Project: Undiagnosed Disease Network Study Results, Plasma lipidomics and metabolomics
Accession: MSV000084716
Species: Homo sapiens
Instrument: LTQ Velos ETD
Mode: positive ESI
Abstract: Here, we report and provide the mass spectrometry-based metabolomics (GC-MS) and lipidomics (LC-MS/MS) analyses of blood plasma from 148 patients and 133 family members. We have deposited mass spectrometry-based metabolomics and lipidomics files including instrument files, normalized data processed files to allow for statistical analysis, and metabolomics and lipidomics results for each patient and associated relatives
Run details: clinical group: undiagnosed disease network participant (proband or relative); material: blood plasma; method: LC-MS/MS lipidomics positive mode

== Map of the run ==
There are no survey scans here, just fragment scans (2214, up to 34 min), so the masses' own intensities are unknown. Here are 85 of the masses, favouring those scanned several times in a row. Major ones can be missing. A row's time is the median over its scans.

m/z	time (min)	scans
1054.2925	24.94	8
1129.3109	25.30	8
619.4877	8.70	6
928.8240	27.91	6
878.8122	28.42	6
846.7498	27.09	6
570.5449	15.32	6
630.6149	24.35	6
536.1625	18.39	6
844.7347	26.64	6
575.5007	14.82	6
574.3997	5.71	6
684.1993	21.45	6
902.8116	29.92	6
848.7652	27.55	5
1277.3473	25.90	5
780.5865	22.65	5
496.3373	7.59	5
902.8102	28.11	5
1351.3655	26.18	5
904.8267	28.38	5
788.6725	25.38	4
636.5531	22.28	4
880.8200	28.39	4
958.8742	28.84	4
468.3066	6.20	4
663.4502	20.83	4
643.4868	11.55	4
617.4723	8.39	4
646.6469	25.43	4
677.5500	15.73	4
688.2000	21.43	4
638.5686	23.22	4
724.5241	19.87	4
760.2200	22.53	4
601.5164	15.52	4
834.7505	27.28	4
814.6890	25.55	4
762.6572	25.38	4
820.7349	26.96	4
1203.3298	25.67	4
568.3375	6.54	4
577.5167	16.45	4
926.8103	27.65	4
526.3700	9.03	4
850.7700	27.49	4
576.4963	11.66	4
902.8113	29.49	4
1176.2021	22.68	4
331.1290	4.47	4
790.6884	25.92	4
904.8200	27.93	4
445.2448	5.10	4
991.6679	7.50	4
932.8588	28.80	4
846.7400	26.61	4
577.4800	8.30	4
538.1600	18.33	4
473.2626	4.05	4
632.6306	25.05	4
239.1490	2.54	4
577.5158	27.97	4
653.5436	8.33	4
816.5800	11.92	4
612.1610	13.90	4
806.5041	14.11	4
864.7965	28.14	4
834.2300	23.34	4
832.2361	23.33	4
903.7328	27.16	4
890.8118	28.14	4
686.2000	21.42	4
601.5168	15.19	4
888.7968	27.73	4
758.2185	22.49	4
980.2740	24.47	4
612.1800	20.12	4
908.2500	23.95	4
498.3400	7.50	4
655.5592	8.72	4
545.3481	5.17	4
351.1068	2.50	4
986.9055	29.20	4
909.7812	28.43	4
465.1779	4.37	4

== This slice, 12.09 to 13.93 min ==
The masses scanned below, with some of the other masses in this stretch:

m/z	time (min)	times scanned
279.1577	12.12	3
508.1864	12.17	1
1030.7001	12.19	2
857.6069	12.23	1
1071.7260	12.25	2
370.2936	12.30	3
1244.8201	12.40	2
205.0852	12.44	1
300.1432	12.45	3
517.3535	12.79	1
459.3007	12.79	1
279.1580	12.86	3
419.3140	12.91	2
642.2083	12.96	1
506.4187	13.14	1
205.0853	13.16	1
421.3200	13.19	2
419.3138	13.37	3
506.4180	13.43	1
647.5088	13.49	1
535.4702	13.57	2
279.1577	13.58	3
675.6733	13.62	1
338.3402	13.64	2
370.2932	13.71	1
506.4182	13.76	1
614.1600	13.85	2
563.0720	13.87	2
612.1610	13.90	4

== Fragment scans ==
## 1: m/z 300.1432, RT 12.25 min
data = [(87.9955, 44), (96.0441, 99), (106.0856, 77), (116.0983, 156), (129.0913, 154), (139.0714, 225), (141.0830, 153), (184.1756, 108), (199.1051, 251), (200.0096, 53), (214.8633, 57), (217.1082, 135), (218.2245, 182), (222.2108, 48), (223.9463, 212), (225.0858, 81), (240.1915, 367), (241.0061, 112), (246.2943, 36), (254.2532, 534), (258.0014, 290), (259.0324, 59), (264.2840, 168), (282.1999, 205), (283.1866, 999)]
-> Fragments with one fitting formula: 129.0913 C7H13O2+, 106.0856 C4H12NO2+, 96.0441 C5H6NO+.

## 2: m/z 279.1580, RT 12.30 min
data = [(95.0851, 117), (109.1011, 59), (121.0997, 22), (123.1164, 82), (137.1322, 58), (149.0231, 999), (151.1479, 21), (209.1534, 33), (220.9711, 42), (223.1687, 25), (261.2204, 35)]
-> [M+H]+ of C16H22O4; a weak lead is Dibutyl phthalate, CCCCOC(=O)c1ccccc1C(=O)OCCCC or something close to it. Likely class: Benzene and substituted derivatives.
Annotated peaks: 95.0851 C7H11+; 109.1011 C8H13+; 123.1164 C9H15+; 137.1322 C10H17+; 149.0231 C8H5O3+

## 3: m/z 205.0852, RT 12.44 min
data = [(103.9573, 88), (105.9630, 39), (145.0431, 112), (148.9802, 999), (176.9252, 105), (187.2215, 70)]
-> Composition C12H13O3+; not identified further. This scan alone may not settle the call. Much of the strong signal is not assigned to this ion.

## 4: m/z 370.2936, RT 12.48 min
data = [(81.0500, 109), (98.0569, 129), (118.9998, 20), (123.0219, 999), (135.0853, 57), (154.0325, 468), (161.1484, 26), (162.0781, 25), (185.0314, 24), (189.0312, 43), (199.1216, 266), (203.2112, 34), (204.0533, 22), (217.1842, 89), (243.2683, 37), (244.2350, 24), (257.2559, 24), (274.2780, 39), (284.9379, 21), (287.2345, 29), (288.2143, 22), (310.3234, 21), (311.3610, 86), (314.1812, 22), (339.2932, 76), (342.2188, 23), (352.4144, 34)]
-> Ion formula probably C21H40NO4+. This scan alone may not settle the call.

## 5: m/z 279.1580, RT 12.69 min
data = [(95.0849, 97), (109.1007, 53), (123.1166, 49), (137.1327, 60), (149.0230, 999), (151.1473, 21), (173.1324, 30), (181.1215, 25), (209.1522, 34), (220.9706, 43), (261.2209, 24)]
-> [M+H]+ of C16H22O4; a weak lead is Dibutyl phthalate, CCCCOC(=O)c1ccccc1C(=O)OCCCC or something close to it. Likely class: Benzene and substituted derivatives.
Annotated peaks: 95.0849 C7H11+; 109.1007 C8H13+; 123.1166 C9H15+; 137.1327 C10H17+; 149.0230 C8H5O3+

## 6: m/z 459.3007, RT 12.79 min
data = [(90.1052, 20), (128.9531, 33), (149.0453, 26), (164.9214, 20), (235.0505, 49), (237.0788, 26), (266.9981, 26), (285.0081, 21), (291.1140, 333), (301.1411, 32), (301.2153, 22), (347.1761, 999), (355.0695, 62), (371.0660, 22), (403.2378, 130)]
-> Ion formula probably C28H44O3P+. Likely class: Benzene and substituted derivatives.
Annotated peaks: 235.0505 C12H12O3P+; 291.1140 C16H20O3P+; 347.1761 C20H28O3P+; 403.2378 C24H36O3P+
Possible structures for C28H43O3P [M+H]+ (probability): bis(2,4-ditert-butylphenyl) hydrogen phosphite, CC(C)(C)c1ccc(OP(O)Oc2ccc(C(C)(C)C)cc2C(C)(C)C)c(C(C)(C)C)c1, p=45%; not listed, p=55%

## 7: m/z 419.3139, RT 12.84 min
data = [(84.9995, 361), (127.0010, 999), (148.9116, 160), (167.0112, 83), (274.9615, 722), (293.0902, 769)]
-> Composition C26H43O4+; not identified further. This scan alone may not settle the call. Much of the strong signal is not assigned to this ion.

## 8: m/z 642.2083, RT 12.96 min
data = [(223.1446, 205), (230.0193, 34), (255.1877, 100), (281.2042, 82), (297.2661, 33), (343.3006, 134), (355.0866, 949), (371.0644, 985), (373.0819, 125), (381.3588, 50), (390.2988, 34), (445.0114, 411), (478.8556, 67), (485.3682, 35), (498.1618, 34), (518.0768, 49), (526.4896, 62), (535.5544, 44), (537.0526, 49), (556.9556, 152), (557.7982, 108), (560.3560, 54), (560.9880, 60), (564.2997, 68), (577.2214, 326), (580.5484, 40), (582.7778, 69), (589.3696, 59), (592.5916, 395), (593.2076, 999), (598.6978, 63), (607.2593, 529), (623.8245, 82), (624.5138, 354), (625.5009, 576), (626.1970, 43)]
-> Reads as siloxane background ion. This scan alone may not settle the call.

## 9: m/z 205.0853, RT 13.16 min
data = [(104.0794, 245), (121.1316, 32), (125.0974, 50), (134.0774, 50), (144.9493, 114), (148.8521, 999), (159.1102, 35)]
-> Ion formula probably C12H13O3+. This scan alone may not settle the call. Much of the strong signal is not assigned to this ion.

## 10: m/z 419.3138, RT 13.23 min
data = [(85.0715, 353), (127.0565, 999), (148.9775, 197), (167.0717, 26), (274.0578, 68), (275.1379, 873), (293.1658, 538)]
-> Composition C26H43O4+; not identified further. This scan alone may not settle the call. Much of the strong signal is not assigned to this ion.

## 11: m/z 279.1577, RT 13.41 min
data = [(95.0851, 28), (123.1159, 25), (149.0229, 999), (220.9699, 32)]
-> [M+H]+ of C16H22O4; a weak lead is Dibutyl phthalate, CCCCOC(=O)c1ccccc1C(=O)OCCCC or something close to it. Likely class: Benzene and substituted derivatives.
Annotated peaks: 149.0229 C8H5O3+

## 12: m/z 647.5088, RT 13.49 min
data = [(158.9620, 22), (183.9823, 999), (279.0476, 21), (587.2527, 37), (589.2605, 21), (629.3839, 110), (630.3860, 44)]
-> Ion formula probably C35H72N2O6P+. This scan alone may not settle the call. Much of the strong signal is not assigned to this ion.

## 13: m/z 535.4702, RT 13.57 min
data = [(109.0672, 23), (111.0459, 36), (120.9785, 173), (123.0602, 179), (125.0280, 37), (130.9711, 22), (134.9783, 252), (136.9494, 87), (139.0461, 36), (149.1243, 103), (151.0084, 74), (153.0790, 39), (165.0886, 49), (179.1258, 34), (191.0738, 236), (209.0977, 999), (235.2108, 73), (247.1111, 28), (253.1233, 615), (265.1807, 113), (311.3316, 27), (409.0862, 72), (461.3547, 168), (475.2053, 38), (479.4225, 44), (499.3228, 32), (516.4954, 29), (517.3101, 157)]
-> Composition C34H63O4+; not identified further. This scan alone may not settle the call.

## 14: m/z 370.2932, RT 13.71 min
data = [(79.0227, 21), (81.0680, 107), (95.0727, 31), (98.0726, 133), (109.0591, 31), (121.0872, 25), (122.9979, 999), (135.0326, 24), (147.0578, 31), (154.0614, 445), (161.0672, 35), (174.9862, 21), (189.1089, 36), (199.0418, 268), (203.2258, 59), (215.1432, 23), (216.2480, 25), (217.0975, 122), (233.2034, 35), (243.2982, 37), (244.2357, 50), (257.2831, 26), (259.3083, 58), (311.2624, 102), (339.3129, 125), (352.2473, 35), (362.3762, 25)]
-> Ion formula probably C21H40NO4+.

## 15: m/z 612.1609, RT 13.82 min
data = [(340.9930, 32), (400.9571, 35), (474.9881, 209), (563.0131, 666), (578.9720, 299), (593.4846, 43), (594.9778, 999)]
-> Reads as siloxane background ion. This scan alone may not settle the call.

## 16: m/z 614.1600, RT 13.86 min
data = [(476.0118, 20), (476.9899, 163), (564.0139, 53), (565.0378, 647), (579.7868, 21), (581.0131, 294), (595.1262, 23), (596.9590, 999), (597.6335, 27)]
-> Reads as siloxane background ion. This scan alone may not settle the call.

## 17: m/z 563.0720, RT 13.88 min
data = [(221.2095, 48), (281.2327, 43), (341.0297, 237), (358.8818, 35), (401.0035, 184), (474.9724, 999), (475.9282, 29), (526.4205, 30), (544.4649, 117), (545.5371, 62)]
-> Reads as siloxane background ion. This scan alone may not settle the call.

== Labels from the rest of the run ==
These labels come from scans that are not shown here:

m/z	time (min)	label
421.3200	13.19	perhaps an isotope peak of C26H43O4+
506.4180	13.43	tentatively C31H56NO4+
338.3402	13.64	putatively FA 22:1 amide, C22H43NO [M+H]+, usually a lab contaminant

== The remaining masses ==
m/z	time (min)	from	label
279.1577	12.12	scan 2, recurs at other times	tentatively Dibutyl phthalate or an isomer, C16H22O4 [M+H]+, usually a lab contaminant (perhaps background, or a peak's tail)
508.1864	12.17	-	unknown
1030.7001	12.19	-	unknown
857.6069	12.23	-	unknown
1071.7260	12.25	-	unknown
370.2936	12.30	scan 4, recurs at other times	tentatively C21H40NO4+ (perhaps background, or a peak's tail)
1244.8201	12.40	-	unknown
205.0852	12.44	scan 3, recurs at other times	probably C12H13O3+ (the spectrum may be mixed) (perhaps background, or a peak's tail)
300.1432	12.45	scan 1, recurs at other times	unknown (perhaps background, or a peak's tail)
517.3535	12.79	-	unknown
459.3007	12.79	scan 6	tentatively C28H44O3P+
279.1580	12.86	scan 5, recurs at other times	tentatively Dibutyl phthalate or an isomer, C16H22O4 [M+H]+, usually a lab contaminant (perhaps background, or a peak's tail)
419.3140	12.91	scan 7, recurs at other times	probably C26H43O4+ (the spectrum may be mixed) (perhaps background, or a peak's tail)
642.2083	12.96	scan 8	probably a siloxane background ion
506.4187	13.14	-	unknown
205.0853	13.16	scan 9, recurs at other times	tentatively C12H13O3+ (the spectrum may be mixed) (perhaps background, or a peak's tail)
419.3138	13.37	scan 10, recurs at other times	probably C26H43O4+ (the spectrum may be mixed) (perhaps background, or a peak's tail)
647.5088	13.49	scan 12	tentatively C35H72N2O6P+ (the spectrum may be mixed)
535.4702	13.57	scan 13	probably C34H63O4+
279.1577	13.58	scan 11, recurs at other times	tentatively Dibutyl phthalate or an isomer, C16H22O4 [M+H]+, usually a lab contaminant (perhaps background, or a peak's tail)
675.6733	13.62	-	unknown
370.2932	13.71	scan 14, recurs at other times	tentatively C21H40NO4+ (perhaps background, or a peak's tail)
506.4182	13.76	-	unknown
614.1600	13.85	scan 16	probably a siloxane background ion
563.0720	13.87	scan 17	probably a siloxane background ion
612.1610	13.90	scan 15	probably a siloxane background ion